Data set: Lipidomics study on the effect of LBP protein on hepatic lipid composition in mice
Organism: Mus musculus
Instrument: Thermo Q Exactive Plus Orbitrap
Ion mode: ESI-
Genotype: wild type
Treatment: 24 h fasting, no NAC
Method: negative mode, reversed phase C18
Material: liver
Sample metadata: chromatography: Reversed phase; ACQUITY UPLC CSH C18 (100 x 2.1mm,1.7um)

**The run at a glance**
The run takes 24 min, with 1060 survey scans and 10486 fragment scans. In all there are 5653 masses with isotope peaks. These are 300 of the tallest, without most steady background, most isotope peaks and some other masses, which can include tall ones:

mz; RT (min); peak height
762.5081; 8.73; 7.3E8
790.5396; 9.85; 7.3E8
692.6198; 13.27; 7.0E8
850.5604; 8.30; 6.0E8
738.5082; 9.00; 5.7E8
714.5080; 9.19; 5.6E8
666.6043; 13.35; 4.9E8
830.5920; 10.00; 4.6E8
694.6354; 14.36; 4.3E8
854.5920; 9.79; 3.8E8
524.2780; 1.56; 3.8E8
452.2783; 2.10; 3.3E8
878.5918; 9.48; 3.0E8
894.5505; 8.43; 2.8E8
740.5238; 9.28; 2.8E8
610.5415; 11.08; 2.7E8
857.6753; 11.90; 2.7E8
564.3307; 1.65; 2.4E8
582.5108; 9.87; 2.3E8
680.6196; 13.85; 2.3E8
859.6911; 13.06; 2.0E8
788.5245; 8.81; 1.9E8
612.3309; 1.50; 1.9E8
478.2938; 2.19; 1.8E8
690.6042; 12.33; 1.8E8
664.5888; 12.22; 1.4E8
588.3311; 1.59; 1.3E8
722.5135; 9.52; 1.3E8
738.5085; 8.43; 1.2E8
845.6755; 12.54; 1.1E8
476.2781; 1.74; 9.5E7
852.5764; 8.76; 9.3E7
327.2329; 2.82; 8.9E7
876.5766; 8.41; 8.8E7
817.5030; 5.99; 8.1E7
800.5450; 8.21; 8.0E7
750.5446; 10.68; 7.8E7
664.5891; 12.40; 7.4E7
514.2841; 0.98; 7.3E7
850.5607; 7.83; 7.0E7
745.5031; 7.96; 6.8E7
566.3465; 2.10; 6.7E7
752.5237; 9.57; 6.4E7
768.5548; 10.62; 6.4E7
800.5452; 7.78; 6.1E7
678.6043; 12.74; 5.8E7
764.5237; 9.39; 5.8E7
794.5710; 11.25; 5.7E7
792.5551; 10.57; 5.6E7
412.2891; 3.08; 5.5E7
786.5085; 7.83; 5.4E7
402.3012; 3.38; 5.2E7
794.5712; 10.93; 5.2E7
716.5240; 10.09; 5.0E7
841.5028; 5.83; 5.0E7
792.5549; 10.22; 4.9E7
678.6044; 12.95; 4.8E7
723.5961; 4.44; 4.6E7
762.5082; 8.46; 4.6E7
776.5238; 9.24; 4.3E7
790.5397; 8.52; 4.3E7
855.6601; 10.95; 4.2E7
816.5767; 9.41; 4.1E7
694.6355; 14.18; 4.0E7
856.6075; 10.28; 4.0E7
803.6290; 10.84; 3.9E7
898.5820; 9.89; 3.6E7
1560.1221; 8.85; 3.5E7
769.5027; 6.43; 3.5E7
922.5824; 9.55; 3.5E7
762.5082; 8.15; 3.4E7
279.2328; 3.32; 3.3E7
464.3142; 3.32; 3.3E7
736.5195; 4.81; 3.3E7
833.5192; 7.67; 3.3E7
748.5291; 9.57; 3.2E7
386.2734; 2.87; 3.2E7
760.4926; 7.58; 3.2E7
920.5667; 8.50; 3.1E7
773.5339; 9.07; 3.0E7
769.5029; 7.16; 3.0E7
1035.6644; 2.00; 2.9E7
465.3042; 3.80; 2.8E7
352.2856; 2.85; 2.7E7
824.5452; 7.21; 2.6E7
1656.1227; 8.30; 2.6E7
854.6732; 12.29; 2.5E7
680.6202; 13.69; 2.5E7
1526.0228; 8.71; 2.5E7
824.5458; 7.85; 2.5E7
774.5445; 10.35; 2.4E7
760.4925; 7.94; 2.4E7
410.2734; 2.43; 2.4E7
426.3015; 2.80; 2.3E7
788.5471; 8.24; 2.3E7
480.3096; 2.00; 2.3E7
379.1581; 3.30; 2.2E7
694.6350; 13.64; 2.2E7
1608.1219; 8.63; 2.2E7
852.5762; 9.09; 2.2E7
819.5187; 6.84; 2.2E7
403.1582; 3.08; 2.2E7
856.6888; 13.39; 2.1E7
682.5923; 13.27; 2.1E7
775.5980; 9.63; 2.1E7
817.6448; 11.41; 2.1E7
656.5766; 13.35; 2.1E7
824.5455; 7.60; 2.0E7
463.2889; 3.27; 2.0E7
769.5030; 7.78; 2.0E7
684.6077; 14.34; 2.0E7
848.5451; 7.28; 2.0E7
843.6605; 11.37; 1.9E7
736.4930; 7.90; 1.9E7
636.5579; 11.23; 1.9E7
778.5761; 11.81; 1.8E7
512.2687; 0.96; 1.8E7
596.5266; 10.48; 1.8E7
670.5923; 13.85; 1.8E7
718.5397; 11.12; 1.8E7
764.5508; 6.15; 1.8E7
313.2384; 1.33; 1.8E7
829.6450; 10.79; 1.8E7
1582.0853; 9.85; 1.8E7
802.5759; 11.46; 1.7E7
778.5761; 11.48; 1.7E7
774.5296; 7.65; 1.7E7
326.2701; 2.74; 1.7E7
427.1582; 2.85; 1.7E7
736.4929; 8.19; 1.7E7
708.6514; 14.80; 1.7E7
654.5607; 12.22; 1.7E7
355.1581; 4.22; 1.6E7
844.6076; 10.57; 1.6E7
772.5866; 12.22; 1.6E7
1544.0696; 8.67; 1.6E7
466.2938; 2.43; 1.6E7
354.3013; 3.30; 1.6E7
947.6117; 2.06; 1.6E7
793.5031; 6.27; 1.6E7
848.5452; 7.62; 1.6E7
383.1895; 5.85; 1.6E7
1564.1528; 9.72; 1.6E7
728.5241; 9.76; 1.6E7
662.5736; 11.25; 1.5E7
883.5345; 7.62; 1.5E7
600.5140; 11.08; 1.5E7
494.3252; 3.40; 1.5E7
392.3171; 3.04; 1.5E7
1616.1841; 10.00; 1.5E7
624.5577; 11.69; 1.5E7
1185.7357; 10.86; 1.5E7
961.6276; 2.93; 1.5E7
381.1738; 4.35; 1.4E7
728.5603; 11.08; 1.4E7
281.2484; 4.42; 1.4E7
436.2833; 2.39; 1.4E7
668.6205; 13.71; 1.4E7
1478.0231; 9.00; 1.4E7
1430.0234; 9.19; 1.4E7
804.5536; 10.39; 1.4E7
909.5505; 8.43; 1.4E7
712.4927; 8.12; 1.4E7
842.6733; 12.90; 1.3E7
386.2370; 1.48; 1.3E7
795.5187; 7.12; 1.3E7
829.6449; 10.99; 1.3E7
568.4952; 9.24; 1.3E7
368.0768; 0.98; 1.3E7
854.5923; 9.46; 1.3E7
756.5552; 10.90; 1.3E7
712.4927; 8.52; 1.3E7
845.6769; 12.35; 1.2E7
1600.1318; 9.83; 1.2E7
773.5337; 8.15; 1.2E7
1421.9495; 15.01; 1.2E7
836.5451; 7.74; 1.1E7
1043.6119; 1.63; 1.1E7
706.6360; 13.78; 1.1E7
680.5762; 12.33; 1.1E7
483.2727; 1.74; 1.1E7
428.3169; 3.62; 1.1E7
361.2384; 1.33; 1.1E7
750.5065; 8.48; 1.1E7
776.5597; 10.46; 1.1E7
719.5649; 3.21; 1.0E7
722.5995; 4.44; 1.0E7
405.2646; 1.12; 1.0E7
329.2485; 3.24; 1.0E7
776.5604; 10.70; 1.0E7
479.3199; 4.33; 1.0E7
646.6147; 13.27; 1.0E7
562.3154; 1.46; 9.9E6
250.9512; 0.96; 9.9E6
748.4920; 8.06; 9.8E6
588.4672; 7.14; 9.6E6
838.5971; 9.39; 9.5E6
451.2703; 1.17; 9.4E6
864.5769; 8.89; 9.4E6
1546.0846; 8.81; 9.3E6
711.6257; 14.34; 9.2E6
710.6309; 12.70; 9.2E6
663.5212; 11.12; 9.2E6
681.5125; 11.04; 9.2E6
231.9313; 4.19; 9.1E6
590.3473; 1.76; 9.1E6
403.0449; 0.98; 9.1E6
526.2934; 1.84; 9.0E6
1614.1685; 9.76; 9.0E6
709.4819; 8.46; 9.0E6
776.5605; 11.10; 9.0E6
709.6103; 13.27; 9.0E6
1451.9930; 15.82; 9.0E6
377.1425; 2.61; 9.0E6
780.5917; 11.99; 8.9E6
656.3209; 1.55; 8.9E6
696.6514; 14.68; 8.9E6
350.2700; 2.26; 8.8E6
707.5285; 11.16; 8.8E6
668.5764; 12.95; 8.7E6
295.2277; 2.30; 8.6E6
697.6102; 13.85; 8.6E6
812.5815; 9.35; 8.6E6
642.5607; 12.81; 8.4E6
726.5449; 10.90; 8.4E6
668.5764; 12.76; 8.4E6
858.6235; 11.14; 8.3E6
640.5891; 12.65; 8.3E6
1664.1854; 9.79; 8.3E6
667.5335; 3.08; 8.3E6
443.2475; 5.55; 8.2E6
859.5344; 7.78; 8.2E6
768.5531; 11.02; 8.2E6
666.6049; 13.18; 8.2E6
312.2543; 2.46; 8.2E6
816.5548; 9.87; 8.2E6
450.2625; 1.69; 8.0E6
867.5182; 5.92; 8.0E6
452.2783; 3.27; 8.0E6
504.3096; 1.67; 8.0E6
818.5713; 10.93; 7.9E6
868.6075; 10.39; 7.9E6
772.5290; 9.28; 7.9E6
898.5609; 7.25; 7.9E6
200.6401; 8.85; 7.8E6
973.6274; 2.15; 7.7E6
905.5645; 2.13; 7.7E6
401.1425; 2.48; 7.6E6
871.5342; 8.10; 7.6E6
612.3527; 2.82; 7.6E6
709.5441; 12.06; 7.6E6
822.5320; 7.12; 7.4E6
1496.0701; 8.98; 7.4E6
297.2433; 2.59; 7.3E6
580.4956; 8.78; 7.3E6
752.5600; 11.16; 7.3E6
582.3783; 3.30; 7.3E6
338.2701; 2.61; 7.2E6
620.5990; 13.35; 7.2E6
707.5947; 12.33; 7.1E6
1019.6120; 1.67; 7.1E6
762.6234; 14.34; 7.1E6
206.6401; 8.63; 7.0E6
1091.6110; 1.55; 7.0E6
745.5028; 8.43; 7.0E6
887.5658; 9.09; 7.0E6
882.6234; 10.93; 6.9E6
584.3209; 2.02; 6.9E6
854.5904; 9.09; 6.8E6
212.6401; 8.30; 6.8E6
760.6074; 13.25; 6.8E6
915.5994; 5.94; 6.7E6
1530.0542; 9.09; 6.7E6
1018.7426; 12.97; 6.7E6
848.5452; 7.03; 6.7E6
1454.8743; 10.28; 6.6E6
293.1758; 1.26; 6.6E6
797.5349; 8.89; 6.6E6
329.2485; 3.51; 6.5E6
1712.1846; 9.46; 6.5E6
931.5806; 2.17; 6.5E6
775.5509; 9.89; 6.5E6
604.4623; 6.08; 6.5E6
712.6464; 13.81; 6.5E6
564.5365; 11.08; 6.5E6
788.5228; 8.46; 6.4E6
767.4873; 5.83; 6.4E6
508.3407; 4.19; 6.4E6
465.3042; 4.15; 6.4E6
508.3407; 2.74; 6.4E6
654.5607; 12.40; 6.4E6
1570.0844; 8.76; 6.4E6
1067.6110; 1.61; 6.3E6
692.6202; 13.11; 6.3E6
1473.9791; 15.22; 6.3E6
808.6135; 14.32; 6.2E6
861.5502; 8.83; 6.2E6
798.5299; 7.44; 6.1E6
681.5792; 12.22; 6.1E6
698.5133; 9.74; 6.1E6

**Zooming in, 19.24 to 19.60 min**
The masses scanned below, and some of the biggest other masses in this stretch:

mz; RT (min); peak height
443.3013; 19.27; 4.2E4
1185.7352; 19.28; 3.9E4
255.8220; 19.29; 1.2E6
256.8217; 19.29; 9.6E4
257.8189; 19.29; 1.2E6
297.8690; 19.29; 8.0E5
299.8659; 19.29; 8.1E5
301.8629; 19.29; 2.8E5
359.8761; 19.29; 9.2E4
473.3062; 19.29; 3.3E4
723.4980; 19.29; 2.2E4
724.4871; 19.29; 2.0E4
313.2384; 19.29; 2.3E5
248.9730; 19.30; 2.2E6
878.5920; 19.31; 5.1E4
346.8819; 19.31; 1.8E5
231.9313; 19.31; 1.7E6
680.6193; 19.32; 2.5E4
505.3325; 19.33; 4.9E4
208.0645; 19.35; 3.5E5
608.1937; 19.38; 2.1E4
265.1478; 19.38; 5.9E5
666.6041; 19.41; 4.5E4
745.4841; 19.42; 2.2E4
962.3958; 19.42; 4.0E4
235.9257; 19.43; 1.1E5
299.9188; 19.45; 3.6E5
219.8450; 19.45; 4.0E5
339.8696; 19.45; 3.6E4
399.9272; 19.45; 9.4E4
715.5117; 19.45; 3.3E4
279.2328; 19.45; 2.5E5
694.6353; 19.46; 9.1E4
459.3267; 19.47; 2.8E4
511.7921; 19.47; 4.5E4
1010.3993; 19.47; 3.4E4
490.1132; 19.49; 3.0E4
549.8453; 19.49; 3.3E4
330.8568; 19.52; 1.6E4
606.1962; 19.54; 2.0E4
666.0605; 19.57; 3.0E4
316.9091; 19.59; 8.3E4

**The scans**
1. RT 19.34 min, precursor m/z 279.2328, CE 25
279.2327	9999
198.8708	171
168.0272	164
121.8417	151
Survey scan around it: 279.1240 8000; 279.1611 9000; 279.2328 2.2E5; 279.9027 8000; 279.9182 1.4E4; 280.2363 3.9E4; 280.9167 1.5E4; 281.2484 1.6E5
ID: Best ion formula, uncertain: C18H31O2-. May be an in-source fragment.

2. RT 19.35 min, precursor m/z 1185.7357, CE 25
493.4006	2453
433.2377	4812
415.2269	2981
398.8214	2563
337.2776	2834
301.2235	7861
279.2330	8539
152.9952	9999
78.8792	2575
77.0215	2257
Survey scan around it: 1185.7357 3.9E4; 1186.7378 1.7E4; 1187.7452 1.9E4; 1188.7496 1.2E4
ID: Best ion formula, uncertain: C63H111O16P2-. This scan alone may not settle the call.
Ranked candidates for C63H112O16P2 [M-H]-:
  27% CCCCCC=CCC=CCCCCCCCC(=O)OCC(O)COP(=O)(O)OCC(O)COP(=O)(O)OCC(COC(=O)CCCCCCCC=CCC=CCCCCC)OC(=O)CCCCCCCC=CCC=CCCCCC
  73% other
Peak formulas, by exact mass:
  m/z 152.9952 C3H6O5P-
  m/z 279.2330 C18H31O2-
  m/z 415.2269 C28H31O3-
  m/z 433.2377 C28H33O4-

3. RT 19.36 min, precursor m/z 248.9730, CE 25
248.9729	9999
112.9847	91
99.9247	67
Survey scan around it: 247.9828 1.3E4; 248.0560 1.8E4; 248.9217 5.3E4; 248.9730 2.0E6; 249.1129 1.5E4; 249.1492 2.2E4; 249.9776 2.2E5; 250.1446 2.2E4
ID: Reads as inorganic or metal-containing ion. This scan alone may not settle the call.

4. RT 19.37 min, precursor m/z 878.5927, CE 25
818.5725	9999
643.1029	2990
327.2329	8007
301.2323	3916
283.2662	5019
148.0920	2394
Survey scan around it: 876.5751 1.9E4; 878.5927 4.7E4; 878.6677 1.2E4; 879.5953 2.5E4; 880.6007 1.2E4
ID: The ion is C49H85NO10P-. This scan alone may not settle the call.

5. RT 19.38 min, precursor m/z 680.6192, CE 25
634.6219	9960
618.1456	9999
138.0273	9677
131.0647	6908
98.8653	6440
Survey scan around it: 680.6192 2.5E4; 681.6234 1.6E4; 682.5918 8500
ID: Best ion formula, uncertain: C42H82NO5-. This scan alone may not settle the call. Much of the strong signal is not assigned to this ion.

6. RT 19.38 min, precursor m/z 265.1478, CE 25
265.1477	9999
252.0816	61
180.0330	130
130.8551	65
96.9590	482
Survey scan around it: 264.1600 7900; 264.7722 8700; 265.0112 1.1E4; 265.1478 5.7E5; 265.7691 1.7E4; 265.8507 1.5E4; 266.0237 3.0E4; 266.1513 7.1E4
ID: Best ion formula, uncertain: C12H25O4S-.
Peak formulas, by exact mass:
  m/z 96.9590 HO4S-
  m/z 265.1477 C12H25O4S- precursor

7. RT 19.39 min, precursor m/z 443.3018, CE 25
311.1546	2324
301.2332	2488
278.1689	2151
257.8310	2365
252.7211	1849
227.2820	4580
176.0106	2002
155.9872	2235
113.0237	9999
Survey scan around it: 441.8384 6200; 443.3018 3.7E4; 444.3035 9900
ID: Best ion formula, uncertain: C24H43O7-. Much of the strong signal is not assigned to this ion.

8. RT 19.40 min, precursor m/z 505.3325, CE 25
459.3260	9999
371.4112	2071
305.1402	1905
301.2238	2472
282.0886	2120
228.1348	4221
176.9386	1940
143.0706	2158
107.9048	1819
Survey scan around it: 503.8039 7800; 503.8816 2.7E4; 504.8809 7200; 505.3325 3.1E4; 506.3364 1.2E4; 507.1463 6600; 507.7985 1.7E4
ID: Best ion formula, uncertain: C33H45O4-.

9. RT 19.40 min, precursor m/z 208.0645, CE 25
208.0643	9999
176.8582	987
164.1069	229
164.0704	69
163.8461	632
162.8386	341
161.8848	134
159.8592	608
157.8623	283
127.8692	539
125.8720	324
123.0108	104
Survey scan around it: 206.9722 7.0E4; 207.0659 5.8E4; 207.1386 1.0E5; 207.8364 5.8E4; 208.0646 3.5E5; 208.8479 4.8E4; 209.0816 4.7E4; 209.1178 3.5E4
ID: Reads as inorganic or metal-containing ion.

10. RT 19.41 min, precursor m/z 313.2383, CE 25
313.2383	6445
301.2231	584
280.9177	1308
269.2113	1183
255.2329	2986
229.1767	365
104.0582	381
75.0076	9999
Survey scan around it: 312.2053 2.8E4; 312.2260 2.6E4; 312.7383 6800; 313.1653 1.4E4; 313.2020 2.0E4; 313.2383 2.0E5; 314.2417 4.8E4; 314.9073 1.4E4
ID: Ion C18H33O4-, likely [M-H]- of C18H34O4; structure open.

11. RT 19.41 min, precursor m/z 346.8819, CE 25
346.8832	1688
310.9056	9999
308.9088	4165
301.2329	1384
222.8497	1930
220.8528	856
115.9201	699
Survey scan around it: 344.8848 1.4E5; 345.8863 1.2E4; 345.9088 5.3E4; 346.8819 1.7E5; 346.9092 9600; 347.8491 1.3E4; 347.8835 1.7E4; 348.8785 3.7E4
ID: Reads as inorganic or metal-containing ion.

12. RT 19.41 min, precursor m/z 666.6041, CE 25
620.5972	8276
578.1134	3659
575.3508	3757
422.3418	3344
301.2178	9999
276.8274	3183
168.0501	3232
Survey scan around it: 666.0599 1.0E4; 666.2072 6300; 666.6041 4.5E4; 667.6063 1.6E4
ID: Best ion formula, uncertain: C41H80NO5-. Class: Sphingolipids.
Peak formulas, by exact mass:
  m/z 301.2178 C20H29O2-
  m/z 620.5972 C40H78NO3- (loss of CH2O2)

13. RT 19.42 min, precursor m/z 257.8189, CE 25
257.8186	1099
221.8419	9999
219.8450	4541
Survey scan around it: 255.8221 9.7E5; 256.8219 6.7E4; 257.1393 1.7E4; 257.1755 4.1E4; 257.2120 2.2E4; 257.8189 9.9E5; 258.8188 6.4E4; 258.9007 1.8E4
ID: Reads as inorganic or metal-containing ion.

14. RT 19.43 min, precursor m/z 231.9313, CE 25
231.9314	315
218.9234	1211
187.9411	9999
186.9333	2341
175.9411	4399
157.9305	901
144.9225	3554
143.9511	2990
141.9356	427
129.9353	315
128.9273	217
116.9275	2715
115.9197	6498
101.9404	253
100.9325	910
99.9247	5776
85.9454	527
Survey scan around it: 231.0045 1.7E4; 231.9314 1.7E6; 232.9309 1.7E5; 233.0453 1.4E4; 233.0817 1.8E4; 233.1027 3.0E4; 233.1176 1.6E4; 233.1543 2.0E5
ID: Reads as inorganic or metal-containing ion.

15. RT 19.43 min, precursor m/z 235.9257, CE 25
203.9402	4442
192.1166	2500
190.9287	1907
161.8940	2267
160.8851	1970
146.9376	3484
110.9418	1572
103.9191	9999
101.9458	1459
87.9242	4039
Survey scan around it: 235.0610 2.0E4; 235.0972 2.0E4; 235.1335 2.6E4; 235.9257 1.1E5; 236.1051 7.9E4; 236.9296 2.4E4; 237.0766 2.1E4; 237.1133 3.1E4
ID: Reads as inorganic or metal-containing ion.

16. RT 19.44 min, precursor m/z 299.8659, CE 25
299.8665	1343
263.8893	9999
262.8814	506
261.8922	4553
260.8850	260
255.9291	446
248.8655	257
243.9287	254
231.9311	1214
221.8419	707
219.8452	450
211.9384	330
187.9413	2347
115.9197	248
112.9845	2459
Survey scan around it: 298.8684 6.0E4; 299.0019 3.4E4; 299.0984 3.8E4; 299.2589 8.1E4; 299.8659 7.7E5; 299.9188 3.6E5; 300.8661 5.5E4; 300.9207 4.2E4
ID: Reads as inorganic or metal-containing ion.

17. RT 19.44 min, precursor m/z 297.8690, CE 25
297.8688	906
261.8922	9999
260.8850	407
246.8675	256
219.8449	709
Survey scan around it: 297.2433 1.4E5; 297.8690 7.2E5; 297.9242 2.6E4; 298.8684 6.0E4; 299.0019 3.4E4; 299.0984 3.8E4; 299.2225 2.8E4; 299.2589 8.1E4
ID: Reads as inorganic or metal-containing ion.

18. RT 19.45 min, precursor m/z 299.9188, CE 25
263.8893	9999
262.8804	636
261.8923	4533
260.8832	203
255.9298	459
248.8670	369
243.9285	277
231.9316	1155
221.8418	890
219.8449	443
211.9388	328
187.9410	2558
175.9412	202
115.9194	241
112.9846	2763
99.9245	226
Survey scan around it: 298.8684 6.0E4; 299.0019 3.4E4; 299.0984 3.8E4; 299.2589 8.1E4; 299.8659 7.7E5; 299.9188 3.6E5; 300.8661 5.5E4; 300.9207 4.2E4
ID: Reads as inorganic or metal-containing ion. The spectrum may be mixed.

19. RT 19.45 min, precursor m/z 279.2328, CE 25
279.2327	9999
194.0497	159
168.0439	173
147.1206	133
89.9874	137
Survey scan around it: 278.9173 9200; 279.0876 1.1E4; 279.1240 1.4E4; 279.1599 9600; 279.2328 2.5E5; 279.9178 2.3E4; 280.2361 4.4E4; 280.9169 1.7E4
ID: Best ion formula, uncertain: C18H31O2-. May be an in-source fragment.

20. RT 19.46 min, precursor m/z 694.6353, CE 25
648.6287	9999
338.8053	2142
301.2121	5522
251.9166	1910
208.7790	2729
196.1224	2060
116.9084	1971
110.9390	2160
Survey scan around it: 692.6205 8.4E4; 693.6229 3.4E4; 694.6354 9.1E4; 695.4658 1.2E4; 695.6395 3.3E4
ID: Best ion formula, uncertain: C43H84NO5-. Much of the strong signal is not assigned to this ion.

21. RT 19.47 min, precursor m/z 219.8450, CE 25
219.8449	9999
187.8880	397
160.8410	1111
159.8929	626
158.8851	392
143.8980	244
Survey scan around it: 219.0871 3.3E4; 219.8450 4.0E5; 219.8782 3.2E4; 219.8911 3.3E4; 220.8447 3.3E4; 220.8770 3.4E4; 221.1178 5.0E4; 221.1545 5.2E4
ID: Reads as inorganic or metal-containing ion.

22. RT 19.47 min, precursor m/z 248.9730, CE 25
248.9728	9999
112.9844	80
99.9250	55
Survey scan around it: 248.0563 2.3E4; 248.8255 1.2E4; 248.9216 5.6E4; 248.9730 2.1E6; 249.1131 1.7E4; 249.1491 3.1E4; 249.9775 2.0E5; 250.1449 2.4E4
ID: Reads as inorganic or metal-containing ion. This scan alone may not settle the call.

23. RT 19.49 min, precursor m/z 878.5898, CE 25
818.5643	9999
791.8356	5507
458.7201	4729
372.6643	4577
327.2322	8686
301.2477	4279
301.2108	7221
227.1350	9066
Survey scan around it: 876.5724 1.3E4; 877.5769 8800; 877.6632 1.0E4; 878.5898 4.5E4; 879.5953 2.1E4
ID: The ion is C49H85NO10P-. This scan alone may not settle the call. Much of the strong signal is not assigned to this ion.

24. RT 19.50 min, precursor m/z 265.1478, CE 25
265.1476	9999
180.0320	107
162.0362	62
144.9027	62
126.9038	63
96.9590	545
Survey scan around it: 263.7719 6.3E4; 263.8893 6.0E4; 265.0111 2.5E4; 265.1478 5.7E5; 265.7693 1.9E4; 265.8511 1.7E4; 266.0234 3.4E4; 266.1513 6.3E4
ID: Best ion formula, uncertain: C12H25O4S-.

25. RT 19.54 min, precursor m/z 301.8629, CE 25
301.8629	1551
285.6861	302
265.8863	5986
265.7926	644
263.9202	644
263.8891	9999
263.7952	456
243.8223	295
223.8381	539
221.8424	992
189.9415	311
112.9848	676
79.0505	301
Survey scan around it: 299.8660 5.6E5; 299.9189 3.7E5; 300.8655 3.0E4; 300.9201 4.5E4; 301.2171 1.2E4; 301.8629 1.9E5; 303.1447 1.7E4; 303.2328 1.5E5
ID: Reads as inorganic or metal-containing ion.

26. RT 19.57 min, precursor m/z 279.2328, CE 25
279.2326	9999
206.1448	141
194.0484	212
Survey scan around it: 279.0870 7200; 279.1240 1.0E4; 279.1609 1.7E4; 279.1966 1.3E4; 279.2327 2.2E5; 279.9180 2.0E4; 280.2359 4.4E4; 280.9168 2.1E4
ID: Best ion formula, uncertain: C18H31O2-. This scan alone may not settle the call.

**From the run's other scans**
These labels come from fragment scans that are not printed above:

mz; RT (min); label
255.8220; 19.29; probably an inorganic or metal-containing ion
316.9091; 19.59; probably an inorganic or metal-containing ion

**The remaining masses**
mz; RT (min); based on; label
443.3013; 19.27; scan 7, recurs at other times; tentatively C24H43O7- (the spectrum may be mixed) (perhaps background, or a peak's tail)
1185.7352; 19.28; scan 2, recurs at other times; tentatively C63H111O16P2- (perhaps background, or a peak's tail)
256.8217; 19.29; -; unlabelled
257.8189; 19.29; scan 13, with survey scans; probably an isotope peak of 255.8220
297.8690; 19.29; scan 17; probably an inorganic or metal-containing ion
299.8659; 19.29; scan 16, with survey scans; probably an isotope peak of 297.8690
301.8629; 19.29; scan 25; probably an inorganic or metal-containing ion
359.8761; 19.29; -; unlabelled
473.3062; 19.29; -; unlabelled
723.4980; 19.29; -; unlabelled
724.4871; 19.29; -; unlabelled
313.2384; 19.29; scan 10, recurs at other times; probably C18H34O4 [M-H]- (perhaps background, or a peak's tail)
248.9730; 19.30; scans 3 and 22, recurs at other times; probably an inorganic or metal-containing ion (perhaps background, or a peak's tail)
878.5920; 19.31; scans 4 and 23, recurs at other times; probably C49H85NO10P- (perhaps background, or a peak's tail)
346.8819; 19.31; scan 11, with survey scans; probably an isotope peak of 344.8849
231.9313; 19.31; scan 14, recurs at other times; probably an inorganic or metal-containing ion (perhaps background, or a peak's tail)
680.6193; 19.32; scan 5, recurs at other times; tentatively C42H82NO5- (the spectrum may be mixed) (perhaps background, or a peak's tail)
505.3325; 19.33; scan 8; tentatively C33H45O4-
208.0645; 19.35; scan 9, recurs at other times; probably an inorganic or metal-containing ion (perhaps background, or a peak's tail)
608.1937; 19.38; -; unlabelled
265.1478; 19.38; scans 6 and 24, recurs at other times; tentatively C12H25O4S- (perhaps background, or a peak's tail)
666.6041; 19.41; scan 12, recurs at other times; tentatively C41H80NO5- (perhaps background, or a peak's tail)
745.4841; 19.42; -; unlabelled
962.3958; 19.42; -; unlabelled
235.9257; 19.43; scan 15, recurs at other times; probably an inorganic or metal-containing ion (perhaps background, or a peak's tail)
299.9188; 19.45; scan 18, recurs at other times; probably an inorganic or metal-containing ion (perhaps background, or a peak's tail)
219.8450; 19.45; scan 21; probably an inorganic or metal-containing ion
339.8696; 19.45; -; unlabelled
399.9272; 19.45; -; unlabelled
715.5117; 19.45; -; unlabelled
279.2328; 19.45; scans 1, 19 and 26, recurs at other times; tentatively C18H31O2- (perhaps background, or a peak's tail)
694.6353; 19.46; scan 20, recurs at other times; tentatively C43H84NO5- (the spectrum may be mixed) (perhaps background, or a peak's tail)
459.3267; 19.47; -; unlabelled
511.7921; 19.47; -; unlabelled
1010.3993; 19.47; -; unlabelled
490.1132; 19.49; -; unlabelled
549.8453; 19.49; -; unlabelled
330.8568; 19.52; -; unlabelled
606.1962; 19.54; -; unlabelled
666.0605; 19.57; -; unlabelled